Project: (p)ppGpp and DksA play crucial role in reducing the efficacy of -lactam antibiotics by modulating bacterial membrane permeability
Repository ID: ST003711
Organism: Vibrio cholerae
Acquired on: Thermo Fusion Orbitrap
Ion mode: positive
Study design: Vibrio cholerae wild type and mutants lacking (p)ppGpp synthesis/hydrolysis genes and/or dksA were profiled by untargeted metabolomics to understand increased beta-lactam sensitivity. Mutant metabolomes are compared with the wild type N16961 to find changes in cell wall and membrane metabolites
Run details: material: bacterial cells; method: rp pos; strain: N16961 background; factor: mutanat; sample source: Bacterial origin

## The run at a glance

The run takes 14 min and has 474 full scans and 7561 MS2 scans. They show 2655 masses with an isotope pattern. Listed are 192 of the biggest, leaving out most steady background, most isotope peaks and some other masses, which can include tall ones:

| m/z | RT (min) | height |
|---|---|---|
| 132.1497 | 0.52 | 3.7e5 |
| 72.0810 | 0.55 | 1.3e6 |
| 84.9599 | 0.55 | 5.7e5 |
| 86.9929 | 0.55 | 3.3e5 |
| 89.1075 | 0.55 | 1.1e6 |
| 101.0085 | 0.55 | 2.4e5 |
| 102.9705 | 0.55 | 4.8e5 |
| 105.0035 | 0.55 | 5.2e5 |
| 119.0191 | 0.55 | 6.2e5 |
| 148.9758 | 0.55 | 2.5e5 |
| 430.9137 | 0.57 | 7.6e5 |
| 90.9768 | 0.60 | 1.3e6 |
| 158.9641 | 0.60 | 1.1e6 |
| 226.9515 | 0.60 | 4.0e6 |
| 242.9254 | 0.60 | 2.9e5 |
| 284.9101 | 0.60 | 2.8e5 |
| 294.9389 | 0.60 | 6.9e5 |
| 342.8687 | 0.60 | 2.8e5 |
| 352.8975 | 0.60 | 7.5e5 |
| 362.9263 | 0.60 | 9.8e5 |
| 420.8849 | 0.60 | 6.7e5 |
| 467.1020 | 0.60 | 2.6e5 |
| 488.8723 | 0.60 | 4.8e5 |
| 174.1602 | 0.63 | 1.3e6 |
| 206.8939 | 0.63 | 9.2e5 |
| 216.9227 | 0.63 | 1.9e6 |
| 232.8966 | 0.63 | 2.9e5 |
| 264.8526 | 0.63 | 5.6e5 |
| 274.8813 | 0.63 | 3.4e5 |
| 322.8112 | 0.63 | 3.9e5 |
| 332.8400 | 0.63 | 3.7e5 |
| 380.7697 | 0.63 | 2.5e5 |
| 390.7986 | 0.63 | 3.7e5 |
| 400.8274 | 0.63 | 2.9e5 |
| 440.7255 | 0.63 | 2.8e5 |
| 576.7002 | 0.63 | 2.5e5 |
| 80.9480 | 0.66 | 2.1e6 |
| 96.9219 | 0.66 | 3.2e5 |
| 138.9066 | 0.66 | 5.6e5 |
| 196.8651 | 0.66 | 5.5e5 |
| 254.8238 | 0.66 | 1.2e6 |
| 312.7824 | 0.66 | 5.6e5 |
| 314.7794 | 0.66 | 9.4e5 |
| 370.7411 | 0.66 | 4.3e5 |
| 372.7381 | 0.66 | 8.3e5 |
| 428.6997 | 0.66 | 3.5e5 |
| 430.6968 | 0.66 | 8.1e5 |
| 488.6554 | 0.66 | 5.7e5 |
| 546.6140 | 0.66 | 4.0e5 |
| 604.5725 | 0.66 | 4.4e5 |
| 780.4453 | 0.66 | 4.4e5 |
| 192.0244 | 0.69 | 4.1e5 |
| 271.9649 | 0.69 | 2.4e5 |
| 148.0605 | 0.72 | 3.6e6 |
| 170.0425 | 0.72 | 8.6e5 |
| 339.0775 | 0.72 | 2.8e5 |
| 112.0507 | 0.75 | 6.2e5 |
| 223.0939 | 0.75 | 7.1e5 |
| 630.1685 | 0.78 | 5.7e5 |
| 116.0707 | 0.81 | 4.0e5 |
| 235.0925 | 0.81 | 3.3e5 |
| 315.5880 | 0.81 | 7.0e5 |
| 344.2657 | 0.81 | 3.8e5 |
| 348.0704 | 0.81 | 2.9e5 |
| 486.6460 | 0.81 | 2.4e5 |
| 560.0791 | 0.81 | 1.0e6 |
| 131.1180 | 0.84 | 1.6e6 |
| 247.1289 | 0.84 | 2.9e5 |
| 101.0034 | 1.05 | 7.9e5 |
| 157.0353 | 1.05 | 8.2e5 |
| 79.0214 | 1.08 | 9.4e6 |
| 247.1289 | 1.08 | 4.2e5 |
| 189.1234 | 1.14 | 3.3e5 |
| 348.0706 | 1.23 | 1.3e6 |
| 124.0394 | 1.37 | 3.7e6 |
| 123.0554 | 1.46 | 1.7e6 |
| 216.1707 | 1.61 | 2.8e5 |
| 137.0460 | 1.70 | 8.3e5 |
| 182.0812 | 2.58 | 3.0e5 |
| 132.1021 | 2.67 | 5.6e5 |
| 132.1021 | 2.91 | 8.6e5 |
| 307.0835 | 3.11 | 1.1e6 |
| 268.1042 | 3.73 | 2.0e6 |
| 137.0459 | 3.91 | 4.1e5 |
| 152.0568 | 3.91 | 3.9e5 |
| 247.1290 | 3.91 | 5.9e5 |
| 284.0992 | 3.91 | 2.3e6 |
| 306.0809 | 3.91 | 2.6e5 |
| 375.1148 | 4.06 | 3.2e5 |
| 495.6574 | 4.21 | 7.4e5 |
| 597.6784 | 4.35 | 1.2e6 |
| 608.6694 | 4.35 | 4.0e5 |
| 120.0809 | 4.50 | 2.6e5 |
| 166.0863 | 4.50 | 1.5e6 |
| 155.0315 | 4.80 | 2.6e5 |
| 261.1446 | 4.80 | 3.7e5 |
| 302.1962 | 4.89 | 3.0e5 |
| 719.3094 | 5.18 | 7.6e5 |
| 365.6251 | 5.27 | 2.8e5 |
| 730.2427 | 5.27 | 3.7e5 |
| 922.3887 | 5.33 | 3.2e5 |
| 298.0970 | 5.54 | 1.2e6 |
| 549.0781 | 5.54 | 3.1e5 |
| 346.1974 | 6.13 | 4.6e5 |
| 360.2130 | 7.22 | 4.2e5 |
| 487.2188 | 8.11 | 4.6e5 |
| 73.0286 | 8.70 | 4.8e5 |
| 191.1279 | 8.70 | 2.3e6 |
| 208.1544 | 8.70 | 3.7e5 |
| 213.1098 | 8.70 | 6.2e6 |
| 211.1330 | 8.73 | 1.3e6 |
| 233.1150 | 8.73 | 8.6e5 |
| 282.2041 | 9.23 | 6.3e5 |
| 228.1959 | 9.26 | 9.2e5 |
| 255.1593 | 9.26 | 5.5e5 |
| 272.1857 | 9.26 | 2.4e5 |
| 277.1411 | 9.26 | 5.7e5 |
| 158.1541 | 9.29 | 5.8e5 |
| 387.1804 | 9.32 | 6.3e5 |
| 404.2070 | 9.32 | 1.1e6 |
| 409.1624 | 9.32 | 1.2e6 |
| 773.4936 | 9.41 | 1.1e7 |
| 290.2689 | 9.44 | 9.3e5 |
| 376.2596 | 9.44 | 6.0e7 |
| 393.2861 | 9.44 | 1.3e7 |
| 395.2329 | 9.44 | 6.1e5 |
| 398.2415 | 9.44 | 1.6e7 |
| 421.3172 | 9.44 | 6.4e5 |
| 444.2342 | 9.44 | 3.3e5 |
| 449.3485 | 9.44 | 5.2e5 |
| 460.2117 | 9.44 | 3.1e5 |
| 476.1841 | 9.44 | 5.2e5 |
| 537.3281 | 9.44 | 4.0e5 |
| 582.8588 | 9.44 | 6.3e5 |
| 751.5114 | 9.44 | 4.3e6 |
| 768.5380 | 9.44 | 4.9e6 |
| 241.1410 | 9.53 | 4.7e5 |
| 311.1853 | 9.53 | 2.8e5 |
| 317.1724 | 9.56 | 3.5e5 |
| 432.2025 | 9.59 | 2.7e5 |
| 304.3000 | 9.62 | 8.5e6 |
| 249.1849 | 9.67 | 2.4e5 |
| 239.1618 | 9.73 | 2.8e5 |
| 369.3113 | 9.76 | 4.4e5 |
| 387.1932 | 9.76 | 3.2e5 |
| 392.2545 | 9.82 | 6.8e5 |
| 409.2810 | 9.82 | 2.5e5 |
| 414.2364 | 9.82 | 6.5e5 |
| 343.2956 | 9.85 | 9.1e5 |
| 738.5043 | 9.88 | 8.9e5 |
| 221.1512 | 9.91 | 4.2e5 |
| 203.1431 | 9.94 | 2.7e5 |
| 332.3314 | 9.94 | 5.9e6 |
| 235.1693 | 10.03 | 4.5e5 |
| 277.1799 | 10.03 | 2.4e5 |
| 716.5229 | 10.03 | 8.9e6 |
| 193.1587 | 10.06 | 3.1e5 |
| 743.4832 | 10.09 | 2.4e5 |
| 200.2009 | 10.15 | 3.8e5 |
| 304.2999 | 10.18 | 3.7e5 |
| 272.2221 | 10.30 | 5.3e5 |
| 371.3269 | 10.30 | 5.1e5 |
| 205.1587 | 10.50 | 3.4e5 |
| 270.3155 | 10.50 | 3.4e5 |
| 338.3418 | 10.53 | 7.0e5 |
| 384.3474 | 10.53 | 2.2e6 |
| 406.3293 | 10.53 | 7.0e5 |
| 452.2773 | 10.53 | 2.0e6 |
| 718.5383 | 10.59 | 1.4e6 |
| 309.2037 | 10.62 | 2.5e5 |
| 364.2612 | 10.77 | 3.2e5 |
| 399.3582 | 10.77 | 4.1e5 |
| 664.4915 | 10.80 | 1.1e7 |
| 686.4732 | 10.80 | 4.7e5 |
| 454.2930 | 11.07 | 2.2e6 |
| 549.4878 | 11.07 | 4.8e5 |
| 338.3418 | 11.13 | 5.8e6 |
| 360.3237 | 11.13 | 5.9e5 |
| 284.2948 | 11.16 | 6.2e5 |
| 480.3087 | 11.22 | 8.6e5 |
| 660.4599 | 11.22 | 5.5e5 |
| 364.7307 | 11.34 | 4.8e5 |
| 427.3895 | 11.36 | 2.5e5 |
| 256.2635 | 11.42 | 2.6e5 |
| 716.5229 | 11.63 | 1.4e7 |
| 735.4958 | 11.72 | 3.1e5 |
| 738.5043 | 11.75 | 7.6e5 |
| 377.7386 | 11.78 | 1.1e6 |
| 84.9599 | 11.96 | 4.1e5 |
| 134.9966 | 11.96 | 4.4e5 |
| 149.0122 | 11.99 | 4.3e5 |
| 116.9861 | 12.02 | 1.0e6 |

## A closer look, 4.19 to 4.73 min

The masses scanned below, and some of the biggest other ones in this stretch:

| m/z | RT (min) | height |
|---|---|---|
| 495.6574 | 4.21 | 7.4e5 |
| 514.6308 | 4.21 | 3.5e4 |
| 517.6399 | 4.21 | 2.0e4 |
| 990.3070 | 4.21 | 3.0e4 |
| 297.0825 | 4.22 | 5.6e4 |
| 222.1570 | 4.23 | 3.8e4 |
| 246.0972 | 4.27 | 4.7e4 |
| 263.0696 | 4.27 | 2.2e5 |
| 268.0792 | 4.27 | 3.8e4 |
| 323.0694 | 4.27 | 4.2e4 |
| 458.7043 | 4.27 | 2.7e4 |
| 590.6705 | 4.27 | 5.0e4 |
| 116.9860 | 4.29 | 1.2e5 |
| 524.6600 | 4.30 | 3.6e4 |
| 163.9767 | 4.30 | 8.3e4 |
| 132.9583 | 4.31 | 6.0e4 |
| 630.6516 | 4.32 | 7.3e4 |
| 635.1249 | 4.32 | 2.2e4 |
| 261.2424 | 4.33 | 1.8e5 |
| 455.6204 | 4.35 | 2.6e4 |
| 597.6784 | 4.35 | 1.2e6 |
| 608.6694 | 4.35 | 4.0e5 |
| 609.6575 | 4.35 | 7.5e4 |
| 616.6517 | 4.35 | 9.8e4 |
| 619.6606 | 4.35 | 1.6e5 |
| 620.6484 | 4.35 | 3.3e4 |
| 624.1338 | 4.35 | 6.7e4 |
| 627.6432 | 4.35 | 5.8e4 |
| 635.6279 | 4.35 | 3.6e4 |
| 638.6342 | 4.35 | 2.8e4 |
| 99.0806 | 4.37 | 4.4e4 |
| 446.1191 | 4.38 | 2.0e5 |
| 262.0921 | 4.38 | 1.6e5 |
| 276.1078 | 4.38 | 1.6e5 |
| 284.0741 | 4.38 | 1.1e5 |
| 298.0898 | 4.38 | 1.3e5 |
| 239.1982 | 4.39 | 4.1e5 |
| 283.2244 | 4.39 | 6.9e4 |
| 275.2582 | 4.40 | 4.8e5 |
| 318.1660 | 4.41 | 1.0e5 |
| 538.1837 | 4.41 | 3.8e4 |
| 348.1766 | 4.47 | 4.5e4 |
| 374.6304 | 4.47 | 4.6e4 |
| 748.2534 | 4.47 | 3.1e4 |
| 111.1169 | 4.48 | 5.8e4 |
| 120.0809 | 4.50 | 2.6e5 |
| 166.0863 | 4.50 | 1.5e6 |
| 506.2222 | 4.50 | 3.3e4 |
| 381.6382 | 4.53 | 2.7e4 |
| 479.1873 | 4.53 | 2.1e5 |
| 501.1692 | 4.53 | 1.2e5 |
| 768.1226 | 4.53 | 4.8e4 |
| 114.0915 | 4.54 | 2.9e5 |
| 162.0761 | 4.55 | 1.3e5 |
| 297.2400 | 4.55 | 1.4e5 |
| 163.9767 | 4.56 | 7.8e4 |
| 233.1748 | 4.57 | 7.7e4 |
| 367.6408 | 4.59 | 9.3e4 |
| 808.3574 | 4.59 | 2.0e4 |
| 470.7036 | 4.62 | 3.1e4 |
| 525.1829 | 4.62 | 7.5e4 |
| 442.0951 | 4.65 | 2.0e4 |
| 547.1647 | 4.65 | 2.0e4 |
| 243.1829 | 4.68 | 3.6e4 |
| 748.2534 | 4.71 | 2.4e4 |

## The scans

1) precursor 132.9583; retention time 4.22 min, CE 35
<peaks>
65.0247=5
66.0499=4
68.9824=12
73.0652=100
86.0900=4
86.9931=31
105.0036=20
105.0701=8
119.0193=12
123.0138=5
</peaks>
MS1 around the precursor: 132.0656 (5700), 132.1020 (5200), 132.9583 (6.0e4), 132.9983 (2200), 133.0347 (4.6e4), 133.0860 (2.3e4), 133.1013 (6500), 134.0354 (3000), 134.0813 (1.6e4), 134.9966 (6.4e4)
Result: No formula scored well. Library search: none. The spectrum may be mixed.

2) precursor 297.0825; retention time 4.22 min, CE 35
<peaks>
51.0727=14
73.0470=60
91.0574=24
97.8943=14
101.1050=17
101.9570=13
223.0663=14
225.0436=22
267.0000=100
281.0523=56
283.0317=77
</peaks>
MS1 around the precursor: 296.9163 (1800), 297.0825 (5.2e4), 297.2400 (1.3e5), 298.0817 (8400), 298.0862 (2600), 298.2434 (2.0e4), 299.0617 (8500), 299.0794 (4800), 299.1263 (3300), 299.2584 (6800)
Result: Probably not a sample metabolite as such: iron adduct ion, FeC10H25O4S+. The spectrum may be mixed.

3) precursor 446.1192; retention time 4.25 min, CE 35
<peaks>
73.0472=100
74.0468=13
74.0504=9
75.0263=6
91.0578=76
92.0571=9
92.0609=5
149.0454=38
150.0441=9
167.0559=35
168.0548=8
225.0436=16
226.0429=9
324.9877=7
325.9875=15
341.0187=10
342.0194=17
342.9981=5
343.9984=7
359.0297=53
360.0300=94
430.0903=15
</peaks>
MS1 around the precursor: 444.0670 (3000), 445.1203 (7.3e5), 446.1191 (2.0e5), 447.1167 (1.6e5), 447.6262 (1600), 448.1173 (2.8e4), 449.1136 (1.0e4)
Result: Reads as siloxane background ion.

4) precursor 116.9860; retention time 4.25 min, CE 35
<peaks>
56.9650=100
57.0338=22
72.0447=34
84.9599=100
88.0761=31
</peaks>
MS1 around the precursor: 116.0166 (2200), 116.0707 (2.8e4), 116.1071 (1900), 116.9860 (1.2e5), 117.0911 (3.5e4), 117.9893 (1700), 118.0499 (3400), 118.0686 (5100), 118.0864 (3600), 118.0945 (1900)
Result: Reads as inorganic or metal-containing ion. A better scan would help confirm this.

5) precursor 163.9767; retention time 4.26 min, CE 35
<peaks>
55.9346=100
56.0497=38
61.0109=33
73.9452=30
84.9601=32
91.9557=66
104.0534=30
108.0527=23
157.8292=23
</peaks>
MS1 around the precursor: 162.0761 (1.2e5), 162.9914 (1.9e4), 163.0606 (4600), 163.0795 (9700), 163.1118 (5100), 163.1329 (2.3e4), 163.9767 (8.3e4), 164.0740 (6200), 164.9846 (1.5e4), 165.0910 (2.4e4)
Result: Reads as inorganic or metal-containing ion.

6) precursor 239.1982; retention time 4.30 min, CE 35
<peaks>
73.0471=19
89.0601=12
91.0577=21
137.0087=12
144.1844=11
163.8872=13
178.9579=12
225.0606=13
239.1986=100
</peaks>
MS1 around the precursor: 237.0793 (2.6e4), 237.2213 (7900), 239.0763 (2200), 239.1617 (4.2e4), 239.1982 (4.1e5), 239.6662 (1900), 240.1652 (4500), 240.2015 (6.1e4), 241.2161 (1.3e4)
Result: Reads as siloxane background ion. A better scan would help confirm this.

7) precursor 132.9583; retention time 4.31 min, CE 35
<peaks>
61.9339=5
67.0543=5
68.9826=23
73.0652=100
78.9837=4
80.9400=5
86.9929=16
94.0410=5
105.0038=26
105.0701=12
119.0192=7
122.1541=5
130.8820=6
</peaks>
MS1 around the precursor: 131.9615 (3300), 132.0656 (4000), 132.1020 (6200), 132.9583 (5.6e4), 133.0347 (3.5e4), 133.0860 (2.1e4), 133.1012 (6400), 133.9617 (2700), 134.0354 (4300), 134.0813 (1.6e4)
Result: No formula scored well. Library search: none. The spectrum may be mixed.

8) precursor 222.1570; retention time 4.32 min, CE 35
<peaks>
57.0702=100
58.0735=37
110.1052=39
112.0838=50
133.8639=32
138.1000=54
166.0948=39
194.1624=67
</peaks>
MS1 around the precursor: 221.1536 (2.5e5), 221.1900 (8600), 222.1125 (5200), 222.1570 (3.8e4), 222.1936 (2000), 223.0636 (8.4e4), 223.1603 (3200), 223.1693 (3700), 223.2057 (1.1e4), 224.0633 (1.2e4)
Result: Composition C14H21O2+; not identified further. What was isolated is the M+1 isotope of that ion.

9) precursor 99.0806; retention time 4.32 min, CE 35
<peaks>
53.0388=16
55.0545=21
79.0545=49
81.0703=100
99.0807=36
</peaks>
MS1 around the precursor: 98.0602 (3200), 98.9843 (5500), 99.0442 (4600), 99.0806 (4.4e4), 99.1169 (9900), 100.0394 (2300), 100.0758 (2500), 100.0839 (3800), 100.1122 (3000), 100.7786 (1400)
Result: C6H11O+; most likely C6H10O as [M+H]+. No structure assigned.
Chance of each structure for C6H10O [M+H]+:
Cyclohexanone, O=C1CCCCC1, p=0.21
3-methylcyclopentanone, CC1CCC(=O)C1, p=0.08
4-hexen-3-one, CC=CC(=O)CC, p=0.07
not listed, p=0.64
Peak formulas, by exact mass:
99.0807: precursor
81.0703: C6H9+ (loss of H2O)
55.0545: C4H7+ (loss of C2H4O)
53.0388: C4H5+ (loss of C2H6O)

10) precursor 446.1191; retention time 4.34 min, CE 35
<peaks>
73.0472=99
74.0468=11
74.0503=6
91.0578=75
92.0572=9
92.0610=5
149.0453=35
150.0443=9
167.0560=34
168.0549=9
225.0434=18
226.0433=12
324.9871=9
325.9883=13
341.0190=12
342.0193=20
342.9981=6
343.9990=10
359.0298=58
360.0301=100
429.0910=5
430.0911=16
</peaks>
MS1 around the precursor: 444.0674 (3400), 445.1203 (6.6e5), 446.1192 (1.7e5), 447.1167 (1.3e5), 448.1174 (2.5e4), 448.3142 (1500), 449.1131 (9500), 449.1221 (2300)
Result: Reads as siloxane background ion.

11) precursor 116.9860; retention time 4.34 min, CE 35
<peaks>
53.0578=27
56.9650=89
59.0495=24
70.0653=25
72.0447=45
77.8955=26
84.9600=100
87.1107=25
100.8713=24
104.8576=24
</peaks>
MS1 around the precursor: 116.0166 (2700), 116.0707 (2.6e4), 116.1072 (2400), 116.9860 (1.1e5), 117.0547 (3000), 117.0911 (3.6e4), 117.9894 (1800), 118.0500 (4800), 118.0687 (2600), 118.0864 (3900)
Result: Reads as inorganic or metal-containing ion.

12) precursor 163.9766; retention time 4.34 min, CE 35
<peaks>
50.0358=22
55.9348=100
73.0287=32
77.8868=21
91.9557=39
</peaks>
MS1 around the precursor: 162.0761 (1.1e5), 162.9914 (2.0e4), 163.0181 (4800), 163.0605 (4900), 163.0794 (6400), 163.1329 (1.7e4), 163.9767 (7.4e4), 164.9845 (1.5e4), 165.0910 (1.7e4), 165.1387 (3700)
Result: Reads as inorganic or metal-containing ion. A better scan would help confirm this.

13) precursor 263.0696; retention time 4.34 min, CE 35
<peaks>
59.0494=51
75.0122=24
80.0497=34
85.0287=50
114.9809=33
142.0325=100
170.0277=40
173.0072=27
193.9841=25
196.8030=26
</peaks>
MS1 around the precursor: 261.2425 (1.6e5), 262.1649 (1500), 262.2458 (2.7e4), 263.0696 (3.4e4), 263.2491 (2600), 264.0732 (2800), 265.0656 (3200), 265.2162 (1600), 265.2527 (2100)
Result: Composition C9H15N2O5S+; not identified further. Likely class: Carboxylic acids and derivatives. A better scan would help confirm this.
Chance of each structure for C9H16N2O6S [M+H-H2O]+:
O=C(O)CCC(O)NC(CS)C(=O)NCC(=O)O (in silico), p=0.14
not listed, p=0.86
Peak formulas, by exact mass:
170.0277: C7H8NO2S+ (loss of C2H7NO3)
142.0325: C6H8NOS+
85.0287: C4H5O2+
80.0497: C5H6N+
59.0494: C3H7O+

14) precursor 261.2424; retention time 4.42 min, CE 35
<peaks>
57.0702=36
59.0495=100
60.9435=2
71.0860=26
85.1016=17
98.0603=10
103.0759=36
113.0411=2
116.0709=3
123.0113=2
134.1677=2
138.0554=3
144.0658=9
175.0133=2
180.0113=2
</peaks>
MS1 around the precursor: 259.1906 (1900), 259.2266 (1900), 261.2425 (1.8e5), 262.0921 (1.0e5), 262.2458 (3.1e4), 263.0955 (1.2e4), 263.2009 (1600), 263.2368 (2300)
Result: C15H33O3+; most likely C15H32O3 as [M+H]+. No structure assigned. Likely class: Organooxygen compounds.
Chance of each structure for C15H32O3 [M+H]+:
1-[2-(2-methoxyethoxy)ethoxy]decane, CCCCCCCCCCOCCOCCOC, p=0.45
not listed, p=0.55
Peak formulas, by exact mass:
103.0759: C5H11O2+
85.1016: C6H13+
71.0860: C5H11+
59.0495: C3H7O+
57.0702: C4H9+

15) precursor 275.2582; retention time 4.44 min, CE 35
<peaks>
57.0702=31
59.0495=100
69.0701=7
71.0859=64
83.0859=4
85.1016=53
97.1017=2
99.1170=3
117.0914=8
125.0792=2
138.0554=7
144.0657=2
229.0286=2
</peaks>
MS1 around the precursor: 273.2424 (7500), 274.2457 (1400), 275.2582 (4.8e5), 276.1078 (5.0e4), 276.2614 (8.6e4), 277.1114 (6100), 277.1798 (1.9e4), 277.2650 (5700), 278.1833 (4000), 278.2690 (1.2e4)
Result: C16H35O3+; most likely C16H34O3 as [M+H]+. No structure assigned.
Chance of each structure for C16H34O3 [M+H]+:
1-(1-decoxypropan-2-yloxy)propan-2-ol, CCCCCCCCCCOCC(C)OCC(C)O, p=0.11
CC(C)CCCC(C)CCOCC(C)OCC(C)O (in silico), p=0.08
not listed, p=0.81
Peak formulas, by exact mass:
117.0914: C6H13O2+
85.1016: C6H13+
71.0859: C5H11+
69.0701: C5H9+
59.0495: C3H7O+
57.0702: C4H9+

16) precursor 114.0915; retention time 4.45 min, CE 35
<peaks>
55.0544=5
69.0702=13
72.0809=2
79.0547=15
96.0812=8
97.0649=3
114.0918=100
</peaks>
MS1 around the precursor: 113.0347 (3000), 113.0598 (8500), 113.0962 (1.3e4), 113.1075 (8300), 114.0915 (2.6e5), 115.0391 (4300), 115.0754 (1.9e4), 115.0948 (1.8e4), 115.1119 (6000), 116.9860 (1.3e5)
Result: Composition C6H12NO+; not identified further.
Peak formulas, by exact mass:
114.0918: precursor
97.0649: C6H9O+ (loss of NH3)
96.0812: C6H10N+ (loss of H2O)
79.0547: C6H7+ (loss of H2O + NH3)
72.0809: C4H10N+ (loss of C2H2O)
69.0702: C5H9+ (loss of CH3NO)
55.0544: C4H7+ (loss of C2H5NO)

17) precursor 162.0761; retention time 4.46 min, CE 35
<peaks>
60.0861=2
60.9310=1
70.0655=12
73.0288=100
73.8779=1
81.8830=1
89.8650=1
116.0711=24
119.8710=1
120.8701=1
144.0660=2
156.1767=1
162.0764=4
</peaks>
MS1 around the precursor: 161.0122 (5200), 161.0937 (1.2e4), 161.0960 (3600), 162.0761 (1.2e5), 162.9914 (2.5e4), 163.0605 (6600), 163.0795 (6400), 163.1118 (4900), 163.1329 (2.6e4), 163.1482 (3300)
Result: Composition C6H12NO4+; not identified further.
Peak formulas, by exact mass:
162.0764: precursor
116.0711: C5H10NO2+ (loss of CH2O2)
73.0288: C3H5O2+ (loss of C3H7NO2)
70.0655: C4H8N+ (loss of C2H4O4)

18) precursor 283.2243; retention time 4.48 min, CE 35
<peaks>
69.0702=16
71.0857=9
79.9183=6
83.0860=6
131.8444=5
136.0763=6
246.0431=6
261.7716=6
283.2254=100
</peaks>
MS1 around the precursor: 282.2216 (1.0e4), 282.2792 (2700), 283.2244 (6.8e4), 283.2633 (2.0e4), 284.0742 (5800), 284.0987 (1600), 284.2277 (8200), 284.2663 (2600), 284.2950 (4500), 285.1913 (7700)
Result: C15H32NaO3+; most likely C15H32O3 as [M+Na]+. No structure assigned. Likely class: Organooxygen compounds. This ion alone may not settle the call.
Peak formulas, by exact mass:
283.2254: precursor
83.0860: C6H11+
71.0857: C5H11+
69.0702: C5H9+

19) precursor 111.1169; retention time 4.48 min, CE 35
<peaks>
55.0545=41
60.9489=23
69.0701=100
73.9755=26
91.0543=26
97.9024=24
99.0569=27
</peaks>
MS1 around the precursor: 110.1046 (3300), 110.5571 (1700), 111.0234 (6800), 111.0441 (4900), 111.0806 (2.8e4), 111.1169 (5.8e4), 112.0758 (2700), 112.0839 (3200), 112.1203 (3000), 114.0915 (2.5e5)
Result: Composition C8H15+; not identified further.
Peak formulas, by exact mass:
69.0701: C5H9+ (loss of C3H6)
55.0545: C4H7+ (loss of C4H8)

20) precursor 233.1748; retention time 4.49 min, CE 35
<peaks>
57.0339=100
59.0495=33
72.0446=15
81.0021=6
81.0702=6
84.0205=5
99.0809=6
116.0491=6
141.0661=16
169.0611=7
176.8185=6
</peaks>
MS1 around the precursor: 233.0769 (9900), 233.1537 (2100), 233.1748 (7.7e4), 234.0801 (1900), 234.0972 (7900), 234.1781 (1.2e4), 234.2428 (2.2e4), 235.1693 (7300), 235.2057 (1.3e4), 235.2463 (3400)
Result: Composition C12H25O4+; not identified further.
Peak formulas, by exact mass:
99.0809: C6H11O+
81.0702: C6H9+
59.0495: C3H7O+
57.0339: C3H5O+

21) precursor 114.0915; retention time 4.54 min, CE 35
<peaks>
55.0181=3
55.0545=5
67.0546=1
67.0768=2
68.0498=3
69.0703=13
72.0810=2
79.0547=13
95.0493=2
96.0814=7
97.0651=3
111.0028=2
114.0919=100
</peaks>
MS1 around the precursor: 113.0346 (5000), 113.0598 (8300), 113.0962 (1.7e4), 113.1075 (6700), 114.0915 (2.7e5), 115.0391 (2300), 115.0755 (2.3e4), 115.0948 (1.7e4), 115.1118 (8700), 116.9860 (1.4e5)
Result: Composition C6H12NO+; not identified further.
Peak formulas, by exact mass:
114.0919: precursor
97.0651: C6H9O+ (loss of NH3)
96.0814: C6H10N+ (loss of H2O)
79.0547: C6H7+ (loss of H2O + NH3)
72.0810: C4H10N+ (loss of C2H2O)
69.0703: C5H9+ (loss of CH3NO)
68.0498: C4H6N+ (loss of C2H6O)
67.0546: C5H7+ (loss of CH5NO)
55.0545: C4H7+ (loss of C2H5NO)
55.0181: C3H3O+ (loss of C3H9N)

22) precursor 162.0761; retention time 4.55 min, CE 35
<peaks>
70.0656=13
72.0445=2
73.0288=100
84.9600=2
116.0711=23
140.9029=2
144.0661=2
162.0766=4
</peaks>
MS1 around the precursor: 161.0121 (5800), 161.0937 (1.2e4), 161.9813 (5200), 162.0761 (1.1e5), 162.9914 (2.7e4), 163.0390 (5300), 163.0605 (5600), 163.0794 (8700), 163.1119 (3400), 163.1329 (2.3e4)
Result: Composition C6H12NO4+; not identified further.
Peak formulas, by exact mass:
162.0766: precursor
116.0711: C5H10NO2+ (loss of CH2O2)
73.0288: C3H5O2+ (loss of C3H7NO2)
70.0656: C4H8N+ (loss of C2H4O4)

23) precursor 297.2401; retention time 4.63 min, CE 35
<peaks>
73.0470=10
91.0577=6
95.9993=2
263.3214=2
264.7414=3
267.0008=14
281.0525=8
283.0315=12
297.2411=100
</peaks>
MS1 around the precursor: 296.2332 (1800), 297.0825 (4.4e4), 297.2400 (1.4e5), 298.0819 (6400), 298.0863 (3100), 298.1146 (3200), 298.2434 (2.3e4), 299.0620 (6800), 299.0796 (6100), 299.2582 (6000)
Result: Composition C16H34NaO3+; not identified further. This ion alone may not settle the call.

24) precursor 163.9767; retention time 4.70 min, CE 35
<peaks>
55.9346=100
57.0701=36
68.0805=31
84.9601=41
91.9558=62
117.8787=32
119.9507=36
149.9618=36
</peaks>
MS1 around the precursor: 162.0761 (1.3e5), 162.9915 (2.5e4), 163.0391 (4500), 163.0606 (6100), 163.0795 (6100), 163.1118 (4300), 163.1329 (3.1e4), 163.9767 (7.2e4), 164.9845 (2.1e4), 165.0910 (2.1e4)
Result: Reads as inorganic or metal-containing ion.

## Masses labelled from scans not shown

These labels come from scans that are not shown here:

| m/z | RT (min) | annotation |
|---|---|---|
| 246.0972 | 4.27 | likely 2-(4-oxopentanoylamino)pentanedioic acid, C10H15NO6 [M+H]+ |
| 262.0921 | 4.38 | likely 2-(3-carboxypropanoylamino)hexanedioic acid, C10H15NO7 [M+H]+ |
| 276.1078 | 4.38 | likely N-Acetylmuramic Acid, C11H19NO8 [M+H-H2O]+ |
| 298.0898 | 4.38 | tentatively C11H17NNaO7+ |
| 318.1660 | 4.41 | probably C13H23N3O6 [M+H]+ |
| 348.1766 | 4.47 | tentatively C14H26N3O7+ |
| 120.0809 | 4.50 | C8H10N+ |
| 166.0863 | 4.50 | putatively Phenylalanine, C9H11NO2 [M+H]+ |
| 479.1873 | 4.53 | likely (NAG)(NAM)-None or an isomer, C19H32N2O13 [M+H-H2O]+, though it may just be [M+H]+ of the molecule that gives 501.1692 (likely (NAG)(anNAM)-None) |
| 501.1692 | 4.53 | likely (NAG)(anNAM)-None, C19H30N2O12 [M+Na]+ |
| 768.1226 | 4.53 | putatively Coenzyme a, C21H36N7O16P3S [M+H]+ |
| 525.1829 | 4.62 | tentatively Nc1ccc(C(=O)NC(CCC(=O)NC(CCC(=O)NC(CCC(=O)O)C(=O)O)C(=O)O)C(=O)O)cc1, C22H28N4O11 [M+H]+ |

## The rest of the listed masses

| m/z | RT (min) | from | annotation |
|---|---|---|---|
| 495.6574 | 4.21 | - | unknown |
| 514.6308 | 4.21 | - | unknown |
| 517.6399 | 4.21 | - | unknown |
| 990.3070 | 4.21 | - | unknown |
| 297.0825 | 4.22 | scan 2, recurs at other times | probably an iron adduct ion (perhaps background, or a peak's tail) |
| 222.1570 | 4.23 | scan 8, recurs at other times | perhaps an isotope peak of C14H21O2+ (perhaps background, or a peak's tail) |
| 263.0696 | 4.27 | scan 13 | probably C9H15N2O5S+ |
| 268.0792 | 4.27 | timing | probably [M+Na]+ of the molecule that gives 246.0972 (likely 2-(4-oxopentanoylamino)pentanedioic acid) |
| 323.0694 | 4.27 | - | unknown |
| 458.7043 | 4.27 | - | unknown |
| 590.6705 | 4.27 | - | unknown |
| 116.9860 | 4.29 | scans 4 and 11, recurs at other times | probably an inorganic or metal-containing ion (perhaps background, or a peak's tail) |
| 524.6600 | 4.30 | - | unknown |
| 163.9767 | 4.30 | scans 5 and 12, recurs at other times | probably an inorganic or metal-containing ion (perhaps background, or a peak's tail) |
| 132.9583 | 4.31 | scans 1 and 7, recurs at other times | unknown (perhaps background, or a peak's tail) |
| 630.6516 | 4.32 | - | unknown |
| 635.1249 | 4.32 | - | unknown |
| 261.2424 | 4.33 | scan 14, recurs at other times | probably C15H32O3 [M+H]+ (perhaps background, or a peak's tail) |
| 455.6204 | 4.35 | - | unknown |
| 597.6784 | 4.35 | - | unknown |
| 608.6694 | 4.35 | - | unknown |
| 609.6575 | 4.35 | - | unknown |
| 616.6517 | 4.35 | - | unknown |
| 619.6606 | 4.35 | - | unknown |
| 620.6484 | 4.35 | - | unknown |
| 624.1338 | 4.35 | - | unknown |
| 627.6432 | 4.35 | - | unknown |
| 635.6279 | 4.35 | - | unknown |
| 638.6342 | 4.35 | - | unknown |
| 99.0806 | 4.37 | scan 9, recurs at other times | probably C6H10O [M+H]+ (perhaps background, or a peak's tail) |
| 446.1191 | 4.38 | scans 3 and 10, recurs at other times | probably a siloxane background ion (perhaps background, or a peak's tail) |
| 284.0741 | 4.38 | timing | probably [M+Na]+ of the molecule that gives 262.0921 (likely 2-(3-carboxypropanoylamino)hexanedioic acid) |
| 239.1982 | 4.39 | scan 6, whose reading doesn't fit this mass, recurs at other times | unknown (perhaps background, or a peak's tail) |
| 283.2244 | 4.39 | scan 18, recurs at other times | probably C15H32O3 [M+Na]+ (perhaps background, or a peak's tail) |
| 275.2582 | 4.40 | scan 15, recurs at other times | probably C16H34O3 [M+H]+ (perhaps background, or a peak's tail) |
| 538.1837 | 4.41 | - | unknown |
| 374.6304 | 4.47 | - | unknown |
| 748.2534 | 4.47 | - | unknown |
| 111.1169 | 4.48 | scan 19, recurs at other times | C8H15+ (perhaps background, or a peak's tail) |
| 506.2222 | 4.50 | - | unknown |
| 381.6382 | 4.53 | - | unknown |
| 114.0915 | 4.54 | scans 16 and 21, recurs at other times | C6H12NO+ (perhaps background, or a peak's tail) |
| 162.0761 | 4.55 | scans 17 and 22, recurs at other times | C6H12NO4+ (perhaps background, or a peak's tail) |
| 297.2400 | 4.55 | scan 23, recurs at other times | probably C16H34NaO3+ (perhaps background, or a peak's tail) |
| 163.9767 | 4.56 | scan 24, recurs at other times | probably an inorganic or metal-containing ion (perhaps background, or a peak's tail) |
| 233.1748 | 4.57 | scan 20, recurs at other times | C12H25O4+ (perhaps background, or a peak's tail) |
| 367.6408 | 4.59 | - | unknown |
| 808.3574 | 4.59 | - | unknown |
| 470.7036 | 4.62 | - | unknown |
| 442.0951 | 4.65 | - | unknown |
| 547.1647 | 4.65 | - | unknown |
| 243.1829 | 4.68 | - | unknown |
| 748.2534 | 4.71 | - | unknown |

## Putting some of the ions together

- At 4.27 min, 2 masses probably come from one molecule, likely 2-(4-oxopentanoylamino)pentanedioic acid (C10H15NO6): 246.0972 [M+H]+ and 268.0792 [M+Na]+.
- At 4.38 min, 2 masses probably come from one molecule, likely 2-(3-carboxypropanoylamino)hexanedioic acid (C10H15NO7): 262.0921 [M+H]+ and 284.0741 [M+Na]+.